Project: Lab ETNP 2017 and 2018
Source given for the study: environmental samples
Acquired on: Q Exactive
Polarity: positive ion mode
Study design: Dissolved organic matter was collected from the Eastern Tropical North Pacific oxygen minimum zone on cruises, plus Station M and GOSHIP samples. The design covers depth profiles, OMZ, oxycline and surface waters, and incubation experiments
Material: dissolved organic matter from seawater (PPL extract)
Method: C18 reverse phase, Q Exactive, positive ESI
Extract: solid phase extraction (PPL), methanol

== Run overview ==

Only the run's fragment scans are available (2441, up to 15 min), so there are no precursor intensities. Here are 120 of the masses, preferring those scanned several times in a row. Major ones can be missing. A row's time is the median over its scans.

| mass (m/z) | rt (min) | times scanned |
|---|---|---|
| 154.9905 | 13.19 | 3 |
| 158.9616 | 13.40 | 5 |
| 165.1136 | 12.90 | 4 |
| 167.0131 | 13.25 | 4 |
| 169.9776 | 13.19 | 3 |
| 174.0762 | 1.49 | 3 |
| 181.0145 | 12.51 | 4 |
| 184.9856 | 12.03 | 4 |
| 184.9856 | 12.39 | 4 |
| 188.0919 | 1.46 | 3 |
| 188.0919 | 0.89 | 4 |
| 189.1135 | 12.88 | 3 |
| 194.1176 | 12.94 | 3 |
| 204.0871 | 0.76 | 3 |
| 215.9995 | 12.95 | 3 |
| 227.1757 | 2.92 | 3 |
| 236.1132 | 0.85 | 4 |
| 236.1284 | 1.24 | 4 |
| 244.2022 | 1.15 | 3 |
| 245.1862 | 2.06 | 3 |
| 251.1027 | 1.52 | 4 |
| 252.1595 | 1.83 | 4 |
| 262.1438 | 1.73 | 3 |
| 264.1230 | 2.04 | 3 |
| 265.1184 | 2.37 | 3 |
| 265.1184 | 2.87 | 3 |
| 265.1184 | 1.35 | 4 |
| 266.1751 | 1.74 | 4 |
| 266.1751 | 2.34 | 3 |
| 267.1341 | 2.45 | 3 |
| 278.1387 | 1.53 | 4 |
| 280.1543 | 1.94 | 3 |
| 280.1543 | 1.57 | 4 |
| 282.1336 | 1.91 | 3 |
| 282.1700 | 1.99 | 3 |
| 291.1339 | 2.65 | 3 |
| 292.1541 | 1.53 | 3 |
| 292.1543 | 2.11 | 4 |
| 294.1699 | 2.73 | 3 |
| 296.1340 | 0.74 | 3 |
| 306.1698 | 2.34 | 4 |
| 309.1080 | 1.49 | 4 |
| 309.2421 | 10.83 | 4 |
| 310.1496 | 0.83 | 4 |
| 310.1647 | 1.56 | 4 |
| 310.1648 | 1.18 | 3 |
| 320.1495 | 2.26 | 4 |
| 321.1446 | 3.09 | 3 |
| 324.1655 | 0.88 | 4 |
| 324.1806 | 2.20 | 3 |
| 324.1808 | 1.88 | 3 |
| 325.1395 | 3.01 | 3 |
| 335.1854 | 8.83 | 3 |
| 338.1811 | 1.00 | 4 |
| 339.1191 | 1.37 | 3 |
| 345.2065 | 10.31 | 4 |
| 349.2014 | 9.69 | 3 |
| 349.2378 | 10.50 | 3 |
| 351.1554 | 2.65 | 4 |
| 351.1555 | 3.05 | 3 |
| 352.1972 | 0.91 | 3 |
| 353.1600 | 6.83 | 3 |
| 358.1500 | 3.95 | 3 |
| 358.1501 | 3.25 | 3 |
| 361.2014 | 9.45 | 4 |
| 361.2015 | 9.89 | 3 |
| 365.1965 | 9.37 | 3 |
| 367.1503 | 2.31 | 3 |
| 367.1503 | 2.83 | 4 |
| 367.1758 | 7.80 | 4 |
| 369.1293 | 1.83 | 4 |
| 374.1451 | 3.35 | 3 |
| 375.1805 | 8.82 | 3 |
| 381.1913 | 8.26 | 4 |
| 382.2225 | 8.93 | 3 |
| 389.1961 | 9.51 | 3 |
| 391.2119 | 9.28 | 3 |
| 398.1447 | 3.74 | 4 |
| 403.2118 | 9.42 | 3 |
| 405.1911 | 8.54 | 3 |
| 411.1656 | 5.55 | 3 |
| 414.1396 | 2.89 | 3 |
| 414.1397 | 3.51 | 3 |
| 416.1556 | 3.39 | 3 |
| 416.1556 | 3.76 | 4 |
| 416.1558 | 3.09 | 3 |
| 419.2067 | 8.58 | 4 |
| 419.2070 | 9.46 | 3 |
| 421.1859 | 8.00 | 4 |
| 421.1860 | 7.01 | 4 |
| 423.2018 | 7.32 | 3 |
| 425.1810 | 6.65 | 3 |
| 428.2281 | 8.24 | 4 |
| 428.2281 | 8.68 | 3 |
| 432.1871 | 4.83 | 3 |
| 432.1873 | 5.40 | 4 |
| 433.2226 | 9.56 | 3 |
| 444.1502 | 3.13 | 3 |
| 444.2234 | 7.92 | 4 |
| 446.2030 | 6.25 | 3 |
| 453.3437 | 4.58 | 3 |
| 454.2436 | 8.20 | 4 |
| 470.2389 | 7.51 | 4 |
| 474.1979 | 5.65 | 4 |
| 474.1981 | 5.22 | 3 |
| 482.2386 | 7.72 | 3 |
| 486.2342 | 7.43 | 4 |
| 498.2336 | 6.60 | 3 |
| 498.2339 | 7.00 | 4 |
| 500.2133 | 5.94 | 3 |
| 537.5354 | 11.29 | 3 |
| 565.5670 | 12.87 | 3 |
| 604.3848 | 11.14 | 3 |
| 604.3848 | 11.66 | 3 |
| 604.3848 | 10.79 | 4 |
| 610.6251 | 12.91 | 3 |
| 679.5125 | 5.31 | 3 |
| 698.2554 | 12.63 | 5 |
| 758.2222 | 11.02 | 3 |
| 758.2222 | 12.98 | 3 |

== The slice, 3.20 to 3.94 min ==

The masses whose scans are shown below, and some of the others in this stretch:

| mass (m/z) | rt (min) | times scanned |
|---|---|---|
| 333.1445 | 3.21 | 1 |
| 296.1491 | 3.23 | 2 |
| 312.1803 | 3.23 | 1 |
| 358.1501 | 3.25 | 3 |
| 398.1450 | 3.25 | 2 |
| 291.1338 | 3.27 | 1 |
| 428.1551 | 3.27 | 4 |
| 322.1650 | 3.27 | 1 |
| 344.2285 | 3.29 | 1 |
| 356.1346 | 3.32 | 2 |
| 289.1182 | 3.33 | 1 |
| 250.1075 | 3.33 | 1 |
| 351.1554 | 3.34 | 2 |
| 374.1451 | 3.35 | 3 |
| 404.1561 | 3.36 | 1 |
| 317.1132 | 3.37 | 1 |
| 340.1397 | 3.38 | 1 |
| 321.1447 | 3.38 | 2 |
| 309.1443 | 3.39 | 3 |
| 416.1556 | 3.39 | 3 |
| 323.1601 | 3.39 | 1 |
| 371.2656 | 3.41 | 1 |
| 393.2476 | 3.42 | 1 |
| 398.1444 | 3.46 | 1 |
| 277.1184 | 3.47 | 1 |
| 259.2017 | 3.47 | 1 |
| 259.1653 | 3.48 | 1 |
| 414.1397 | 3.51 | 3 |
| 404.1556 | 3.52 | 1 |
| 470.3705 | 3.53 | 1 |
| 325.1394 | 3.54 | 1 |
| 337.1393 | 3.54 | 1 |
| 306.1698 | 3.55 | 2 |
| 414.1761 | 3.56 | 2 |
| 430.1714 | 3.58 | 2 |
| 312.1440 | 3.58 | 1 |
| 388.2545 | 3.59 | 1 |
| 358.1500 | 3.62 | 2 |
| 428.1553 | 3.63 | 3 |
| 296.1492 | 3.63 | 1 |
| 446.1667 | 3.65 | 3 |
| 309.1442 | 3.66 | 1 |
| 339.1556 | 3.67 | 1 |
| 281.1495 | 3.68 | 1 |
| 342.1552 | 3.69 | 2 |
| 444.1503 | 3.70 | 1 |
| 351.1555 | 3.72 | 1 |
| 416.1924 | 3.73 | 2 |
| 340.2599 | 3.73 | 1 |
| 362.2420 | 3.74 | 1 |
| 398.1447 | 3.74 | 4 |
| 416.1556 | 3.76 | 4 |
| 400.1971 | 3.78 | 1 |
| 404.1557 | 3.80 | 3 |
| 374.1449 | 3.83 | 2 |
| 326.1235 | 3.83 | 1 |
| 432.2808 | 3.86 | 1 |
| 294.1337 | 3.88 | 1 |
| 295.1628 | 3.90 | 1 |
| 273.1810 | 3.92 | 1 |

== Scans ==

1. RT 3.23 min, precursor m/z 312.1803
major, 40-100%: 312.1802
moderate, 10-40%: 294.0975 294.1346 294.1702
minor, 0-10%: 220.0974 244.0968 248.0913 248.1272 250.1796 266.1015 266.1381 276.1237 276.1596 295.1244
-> Losses from the precursor: H2O to 294.1702, 2 H2O to 276.1596, C2H6O to 266.1381. Best ion formula, uncertain: C16H26NO5+.

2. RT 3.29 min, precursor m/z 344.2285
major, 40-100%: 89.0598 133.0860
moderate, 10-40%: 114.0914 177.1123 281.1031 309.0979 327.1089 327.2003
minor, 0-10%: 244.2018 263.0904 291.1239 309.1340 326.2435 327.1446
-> [M+NH4]+ of C14H30O8; probably heptaethylene glycol, OCCOCCOCCOCCOCCOCCOCCO or a near isomer.
Possible structures for C14H30O8 [M+NH4]+ (probability): 14% heptaethylene glycol, OCCOCCOCCOCCOCCOCCOCCO; 86% something else

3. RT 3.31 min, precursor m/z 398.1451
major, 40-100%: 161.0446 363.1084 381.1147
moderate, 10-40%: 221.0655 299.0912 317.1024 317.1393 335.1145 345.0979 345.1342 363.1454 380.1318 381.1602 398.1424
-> Losses from the precursor: H2O + NH3 to 363.1084. Ion formula C18H24NO9+; adduct and structure open. A better scan would help confirm this.

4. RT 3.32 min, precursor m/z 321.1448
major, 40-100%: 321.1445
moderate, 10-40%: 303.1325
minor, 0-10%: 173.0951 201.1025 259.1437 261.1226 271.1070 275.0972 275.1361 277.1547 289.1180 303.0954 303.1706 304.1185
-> Losses from the precursor: NH3 to 304.1185, CH4O to 289.1180, CO2 to 277.1547, C2H4O2 to 261.1226. Ion formula C16H21N2O5+; adduct and structure open.

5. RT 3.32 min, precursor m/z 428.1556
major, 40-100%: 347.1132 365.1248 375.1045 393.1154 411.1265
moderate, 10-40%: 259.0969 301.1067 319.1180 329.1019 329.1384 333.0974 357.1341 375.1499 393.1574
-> No formula scored well. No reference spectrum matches.

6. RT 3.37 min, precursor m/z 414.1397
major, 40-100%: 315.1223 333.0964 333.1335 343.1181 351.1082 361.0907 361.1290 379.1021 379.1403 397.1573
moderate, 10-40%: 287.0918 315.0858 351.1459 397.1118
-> Losses from the precursor: NH3 to 397.1118, H2O + NH3 to 379.1021. Ion formula C18H24NO10+; adduct and structure open.

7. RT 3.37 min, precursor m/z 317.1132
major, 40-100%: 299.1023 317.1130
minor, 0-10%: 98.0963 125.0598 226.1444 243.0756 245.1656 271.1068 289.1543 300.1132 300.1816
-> Losses from the precursor: H2O to 299.1023. Ion formula C16H17N2O5+; adduct and structure open. A better scan would help confirm this.

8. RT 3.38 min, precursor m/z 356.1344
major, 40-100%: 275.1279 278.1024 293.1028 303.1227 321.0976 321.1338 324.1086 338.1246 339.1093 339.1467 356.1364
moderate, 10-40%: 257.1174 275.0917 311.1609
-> Losses from the precursor: H2O to 338.1246, CH4O to 324.1086, H2O + NH3 to 321.0976. No formula scored well. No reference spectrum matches.

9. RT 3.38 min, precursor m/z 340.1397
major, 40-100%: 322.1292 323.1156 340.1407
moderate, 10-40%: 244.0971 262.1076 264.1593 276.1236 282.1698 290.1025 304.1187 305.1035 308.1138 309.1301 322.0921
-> Losses from the precursor: H2O to 322.1292, H2O + NH3 to 305.1035, 2 H2O to 304.1187, CH2O2 + H2O to 276.1236. Ion C16H22NO7+, likely [M+H]+ of C16H21NO7; structure open.

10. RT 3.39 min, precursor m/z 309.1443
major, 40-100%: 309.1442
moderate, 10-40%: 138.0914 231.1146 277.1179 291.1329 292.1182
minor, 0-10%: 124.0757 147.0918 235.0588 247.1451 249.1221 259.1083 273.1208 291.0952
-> Losses from the precursor: NH3 to 292.1182, H2O to 291.1329, CH4O to 277.1179, C2H4O2 to 249.1221. Best ion formula, uncertain: C15H21N2O5+.

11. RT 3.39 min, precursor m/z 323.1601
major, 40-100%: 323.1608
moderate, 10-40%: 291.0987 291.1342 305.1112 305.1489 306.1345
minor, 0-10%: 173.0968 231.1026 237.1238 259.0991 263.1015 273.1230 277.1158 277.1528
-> Losses from the precursor: NH3 to 306.1345, H2O to 305.1489, CH4O to 291.1342. Ion formula C16H23N2O5+; adduct and structure open. A better scan would help confirm this.

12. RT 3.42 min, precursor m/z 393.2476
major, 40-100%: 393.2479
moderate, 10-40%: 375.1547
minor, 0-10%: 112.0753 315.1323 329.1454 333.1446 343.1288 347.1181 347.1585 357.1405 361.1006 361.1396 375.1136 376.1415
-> Ion formula C18H34N4NaO4+; adduct and structure open. This ion alone may not settle the call.

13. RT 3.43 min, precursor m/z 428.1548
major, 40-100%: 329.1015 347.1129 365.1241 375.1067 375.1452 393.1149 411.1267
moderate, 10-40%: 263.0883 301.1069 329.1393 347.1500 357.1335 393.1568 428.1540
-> Losses from the precursor: NH3 to 411.1267. Ion C19H26NO10+, likely [M+NH4]+ of C19H22O10; structure open.

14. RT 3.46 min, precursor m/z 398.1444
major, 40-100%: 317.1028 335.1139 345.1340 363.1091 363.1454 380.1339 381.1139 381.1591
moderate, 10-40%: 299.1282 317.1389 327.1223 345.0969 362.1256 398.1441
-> Losses from the precursor: H2O to 380.1339. Best ion formula, uncertain: C18H24NO9+.

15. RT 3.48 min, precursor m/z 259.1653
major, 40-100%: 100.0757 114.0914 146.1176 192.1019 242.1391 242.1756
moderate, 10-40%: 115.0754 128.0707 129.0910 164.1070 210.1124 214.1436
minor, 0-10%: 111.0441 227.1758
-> Losses from the precursor: NH3 to 242.1391, CH3NO to 214.1436. Ion C12H23N2O4+, likely [M+H]+ of C12H22N2O4; structure open.

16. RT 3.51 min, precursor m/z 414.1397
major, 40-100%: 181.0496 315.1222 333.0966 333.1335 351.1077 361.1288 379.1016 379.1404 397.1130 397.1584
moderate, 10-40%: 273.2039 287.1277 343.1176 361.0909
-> Losses from the precursor: NH3 to 397.1130, H2O + NH3 to 379.1016. Ion C18H24NO10+, likely [M+NH4]+ of C18H20O10; structure open.

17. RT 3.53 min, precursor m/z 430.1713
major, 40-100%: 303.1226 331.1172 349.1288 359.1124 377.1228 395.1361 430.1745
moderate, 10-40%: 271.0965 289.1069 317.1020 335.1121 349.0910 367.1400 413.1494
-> Ion C19H28NO10+, likely [M+NH4]+ of C19H24O10; structure open.

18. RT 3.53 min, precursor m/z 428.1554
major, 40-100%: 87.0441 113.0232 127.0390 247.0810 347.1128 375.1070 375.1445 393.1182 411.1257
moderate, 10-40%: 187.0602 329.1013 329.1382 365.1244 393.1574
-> Losses from the precursor: H2O + NH3 to 393.1182. Ion C19H26NO10+, likely [M+NH4]+ of C19H22O10; structure open.

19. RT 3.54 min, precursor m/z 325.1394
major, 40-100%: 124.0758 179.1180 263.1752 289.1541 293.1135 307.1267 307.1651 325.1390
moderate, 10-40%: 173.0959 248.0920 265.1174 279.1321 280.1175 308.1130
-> Losses from the precursor: NH3 to 308.1130, CH4O to 293.1135, CH3NO to 280.1175, C2H4O2 to 265.1174. Ion C15H21N2O6+, likely [M+H]+ of C15H20N2O6; structure open. A better scan would help confirm this.

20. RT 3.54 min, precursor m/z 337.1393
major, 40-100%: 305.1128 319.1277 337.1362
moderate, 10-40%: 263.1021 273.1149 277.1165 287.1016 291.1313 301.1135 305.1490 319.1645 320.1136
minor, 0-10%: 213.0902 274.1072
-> Losses from the precursor: NH3 to 320.1136, H2O to 319.1277, CH4O to 305.1128. No formula scored well. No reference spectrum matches.

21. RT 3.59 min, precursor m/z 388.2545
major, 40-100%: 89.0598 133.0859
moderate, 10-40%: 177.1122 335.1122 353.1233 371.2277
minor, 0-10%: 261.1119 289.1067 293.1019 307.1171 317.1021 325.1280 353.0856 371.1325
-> Losses from the precursor: NH3 to 371.2277. Likely Octaethylene glycol, OCCOCCOCCOCCOCCOCCOCCOCCO (C16H34O9, [M+NH4]+). Likely class: Organooxygen compounds.
Possible structures for C16H34O9 [M+NH4]+ (probability): 87% Octaethylene glycol, OCCOCCOCCOCCOCCOCCOCCOCCO; 13% something else

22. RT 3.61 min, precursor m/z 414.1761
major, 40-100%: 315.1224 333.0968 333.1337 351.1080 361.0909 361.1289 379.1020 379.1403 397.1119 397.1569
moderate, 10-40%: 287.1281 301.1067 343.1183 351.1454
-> Losses from the precursor: H2O + NH3 to 379.1403. No formula scored well. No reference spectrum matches.

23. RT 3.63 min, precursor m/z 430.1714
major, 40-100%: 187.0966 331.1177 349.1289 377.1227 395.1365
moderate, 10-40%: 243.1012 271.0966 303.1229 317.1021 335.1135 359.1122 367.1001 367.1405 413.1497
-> Ion formula C19H28NO10+; adduct and structure open. A better scan would help confirm this.

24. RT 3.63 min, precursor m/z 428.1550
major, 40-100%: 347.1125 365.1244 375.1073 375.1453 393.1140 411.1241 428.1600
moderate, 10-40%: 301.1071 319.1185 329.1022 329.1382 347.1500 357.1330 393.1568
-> Ion C19H26NO10+, likely [M+NH4]+ of C19H22O10; structure open.

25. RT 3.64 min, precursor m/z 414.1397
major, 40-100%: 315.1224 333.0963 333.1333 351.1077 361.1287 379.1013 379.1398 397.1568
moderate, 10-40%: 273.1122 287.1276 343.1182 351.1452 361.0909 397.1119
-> Losses from the precursor: NH3 to 397.1119, H2O + NH3 to 379.1013. Ion C18H24NO10+, likely [M+NH4]+ of C18H20O10; structure open.

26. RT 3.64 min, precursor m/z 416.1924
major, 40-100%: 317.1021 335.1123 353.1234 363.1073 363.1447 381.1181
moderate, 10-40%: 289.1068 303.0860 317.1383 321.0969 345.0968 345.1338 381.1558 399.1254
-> Likely metal adduct ion.

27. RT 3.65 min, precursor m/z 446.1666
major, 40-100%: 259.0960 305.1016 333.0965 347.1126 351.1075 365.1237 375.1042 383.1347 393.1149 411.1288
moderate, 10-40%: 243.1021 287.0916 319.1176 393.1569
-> Losses from the precursor: H2O + NH3 to 411.1288. Best ion formula, uncertain: C19H28NO11+.

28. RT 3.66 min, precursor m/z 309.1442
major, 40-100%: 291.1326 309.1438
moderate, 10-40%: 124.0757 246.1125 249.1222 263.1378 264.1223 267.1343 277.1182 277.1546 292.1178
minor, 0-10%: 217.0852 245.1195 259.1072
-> Losses from the precursor: NH3 to 292.1178, H2O to 291.1326, CH4O to 277.1182, CH2O2 to 263.1378. Ion formula C15H21N2O5+; adduct and structure open.

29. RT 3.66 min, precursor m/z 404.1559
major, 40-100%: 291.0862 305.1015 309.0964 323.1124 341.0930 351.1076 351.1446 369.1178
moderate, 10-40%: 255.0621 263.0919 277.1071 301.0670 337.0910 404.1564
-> Losses from the precursor: H2O + NH3 to 369.1178. Ion C17H26NO10+, likely [M+NH4]+ of C17H22O10; structure open.

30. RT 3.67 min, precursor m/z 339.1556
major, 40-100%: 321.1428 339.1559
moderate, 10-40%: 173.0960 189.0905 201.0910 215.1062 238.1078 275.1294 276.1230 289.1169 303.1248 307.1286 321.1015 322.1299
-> Losses from the precursor: NH3 to 322.1299, CH4O to 307.1286. Best ion formula, uncertain: C16H23N2O6+.

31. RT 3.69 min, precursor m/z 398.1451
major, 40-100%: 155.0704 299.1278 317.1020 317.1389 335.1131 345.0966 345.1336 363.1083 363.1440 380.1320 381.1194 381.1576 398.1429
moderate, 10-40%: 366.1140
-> Losses from the precursor: NH3 to 381.1194, H2O + NH3 to 363.1083. Ion formula C18H24NO9+; adduct and structure open.

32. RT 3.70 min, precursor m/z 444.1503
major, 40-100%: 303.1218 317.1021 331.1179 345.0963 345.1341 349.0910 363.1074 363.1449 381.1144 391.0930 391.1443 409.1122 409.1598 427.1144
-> Losses from the precursor: H2O + NH3 to 409.1122. Ion C19H26NO11+, likely [M+NH4]+ of C19H22O11; structure open.
Possible structures for C19H22O11 [M+NH4]+ (probability): 22% CC(C)(C)C1CC2OC(=O)C34OC5OC(=O)C(O)C51C23C(O)C1OC(=O)C(O)C14O; 78% something else

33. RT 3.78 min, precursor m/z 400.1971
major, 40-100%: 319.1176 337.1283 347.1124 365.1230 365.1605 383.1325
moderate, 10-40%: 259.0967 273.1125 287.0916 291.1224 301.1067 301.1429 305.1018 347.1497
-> Losses from the precursor: H2O + NH3 to 365.1605. Ion C19H30NO8+, likely [M+NH4]+ of C19H26O8; structure open.

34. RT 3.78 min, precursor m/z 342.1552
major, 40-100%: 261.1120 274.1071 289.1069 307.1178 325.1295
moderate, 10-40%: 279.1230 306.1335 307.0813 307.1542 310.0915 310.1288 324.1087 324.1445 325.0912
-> Losses from the precursor: NH3 to 325.1295, H2O to 324.1445, H2O + NH3 to 307.1178, 2 H2O to 306.1335. Tentative formulas, best first: C16H24NO7+ 0.88. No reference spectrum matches.

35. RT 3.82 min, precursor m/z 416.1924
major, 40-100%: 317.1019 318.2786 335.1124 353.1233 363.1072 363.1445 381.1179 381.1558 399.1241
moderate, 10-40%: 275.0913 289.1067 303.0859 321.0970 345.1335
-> Losses from the precursor: H2O + NH3 to 381.1558. Ion C19H30NO9+, likely [M+NH4]+ of C19H26O9; structure open.

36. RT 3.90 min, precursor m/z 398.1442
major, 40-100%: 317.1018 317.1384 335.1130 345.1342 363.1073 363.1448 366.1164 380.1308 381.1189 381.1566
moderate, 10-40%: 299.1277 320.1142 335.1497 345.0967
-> Losses from the precursor: NH3 to 381.1189, H2O + NH3 to 363.1073. Best ion formula, uncertain: C18H24NO9+.

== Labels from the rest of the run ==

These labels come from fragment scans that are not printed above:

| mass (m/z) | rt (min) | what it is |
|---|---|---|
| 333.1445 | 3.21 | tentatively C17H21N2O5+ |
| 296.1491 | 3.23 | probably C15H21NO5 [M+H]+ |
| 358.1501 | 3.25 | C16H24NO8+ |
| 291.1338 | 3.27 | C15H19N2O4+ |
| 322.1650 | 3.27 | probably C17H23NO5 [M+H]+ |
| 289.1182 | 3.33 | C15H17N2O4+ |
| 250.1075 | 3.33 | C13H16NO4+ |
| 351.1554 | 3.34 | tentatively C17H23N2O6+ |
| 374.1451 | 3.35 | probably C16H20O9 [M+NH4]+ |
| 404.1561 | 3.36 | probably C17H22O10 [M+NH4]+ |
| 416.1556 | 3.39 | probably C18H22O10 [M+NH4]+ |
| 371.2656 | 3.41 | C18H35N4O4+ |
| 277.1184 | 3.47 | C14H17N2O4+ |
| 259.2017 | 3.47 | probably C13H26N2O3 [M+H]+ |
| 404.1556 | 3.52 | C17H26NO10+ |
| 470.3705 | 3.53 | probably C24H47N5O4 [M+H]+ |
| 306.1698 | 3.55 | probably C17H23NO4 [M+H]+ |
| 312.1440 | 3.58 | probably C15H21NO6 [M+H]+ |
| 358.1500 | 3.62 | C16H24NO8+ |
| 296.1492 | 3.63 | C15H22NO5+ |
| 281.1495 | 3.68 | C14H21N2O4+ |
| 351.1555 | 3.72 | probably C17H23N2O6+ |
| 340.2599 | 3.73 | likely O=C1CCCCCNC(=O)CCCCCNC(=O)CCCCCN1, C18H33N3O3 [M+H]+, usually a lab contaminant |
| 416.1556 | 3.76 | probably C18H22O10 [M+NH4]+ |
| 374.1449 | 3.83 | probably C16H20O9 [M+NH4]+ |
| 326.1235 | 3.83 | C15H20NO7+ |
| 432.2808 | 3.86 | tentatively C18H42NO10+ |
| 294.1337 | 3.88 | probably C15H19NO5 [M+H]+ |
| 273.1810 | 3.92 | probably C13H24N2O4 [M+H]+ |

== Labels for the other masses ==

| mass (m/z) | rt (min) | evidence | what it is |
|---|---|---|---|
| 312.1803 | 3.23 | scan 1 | tentatively C16H26NO5+ |
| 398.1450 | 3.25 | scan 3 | probably C18H24NO9+ |
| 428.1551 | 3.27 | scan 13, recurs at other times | probably C19H22O10 [M+NH4]+ (perhaps background, or a peak's tail) |
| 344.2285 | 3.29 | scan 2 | likely heptaethylene glycol or an isomer, C14H30O8 [M+NH4]+, usually a lab contaminant |
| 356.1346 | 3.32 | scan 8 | unknown |
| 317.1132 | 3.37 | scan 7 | probably C16H17N2O5+ |
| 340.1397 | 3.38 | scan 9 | probably C16H21NO7 [M+H]+ |
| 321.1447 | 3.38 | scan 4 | C16H21N2O5+ |
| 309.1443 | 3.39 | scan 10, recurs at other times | tentatively C15H21N2O5+ (perhaps background, or a peak's tail) |
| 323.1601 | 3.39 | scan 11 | probably C16H23N2O5+ |
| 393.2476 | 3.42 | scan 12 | probably C18H34N4NaO4+ |
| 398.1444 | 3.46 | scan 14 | tentatively C18H24NO9+ |
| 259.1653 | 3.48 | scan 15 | probably C12H22N2O4 [M+H]+ |
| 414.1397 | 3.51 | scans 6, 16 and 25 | probably C18H20O10 [M+NH4]+ |
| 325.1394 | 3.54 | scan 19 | probably C15H20N2O6 [M+H]+ |
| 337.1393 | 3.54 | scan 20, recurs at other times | unknown (perhaps background, or a peak's tail) |
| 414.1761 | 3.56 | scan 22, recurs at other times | unknown (perhaps background, or a peak's tail) |
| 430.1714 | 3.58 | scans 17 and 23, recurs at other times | probably C19H24O10 [M+NH4]+ (perhaps background, or a peak's tail) |
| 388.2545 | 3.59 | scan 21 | likely Octaethylene glycol, C16H34O9 [M+NH4]+, usually a lab contaminant |
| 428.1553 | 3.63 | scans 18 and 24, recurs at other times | probably C19H22O10 [M+NH4]+ (perhaps background, or a peak's tail) |
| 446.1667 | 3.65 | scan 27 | tentatively C19H28NO11+ |
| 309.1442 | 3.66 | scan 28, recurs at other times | C15H21N2O5+ (perhaps background, or a peak's tail) |
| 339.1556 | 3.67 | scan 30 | tentatively C16H23N2O6+ |
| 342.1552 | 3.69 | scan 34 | unknown |
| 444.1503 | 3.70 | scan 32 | probably C19H22O11 [M+NH4]+ |
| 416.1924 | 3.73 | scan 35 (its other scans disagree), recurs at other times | probably C19H26O9 [M+NH4]+ (perhaps background, or a peak's tail) |
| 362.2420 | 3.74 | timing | probably [M+Na]+ of the molecule that gives 340.2599 (likely O=C1CCCCCNC(=O)CCCCCNC(=O)CCCCCN1), usually a lab contaminant |
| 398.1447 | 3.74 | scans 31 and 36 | C18H24NO9+ |
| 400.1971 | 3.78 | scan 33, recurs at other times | probably C19H26O8 [M+NH4]+ (perhaps background, or a peak's tail) |
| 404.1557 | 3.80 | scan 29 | probably C17H22O10 [M+NH4]+ |
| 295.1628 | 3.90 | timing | probably [M+Na]+ of the molecule that gives 273.1810 (C13H24N2O4) |

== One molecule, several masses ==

- At 3.73 min, 2 masses probably come from one molecule, likely O=C1CCCCCNC(=O)CCCCCNC(=O)CCCCCN1 (C18H33N3O3), usually a lab contaminant: 340.2599 [M+H]+ and 362.2420 [M+Na]+.
- At 3.92 min, 2 masses probably come from one molecule, C13H24N2O4: 273.1810 [M+H]+ and 295.1628 [M+Na]+.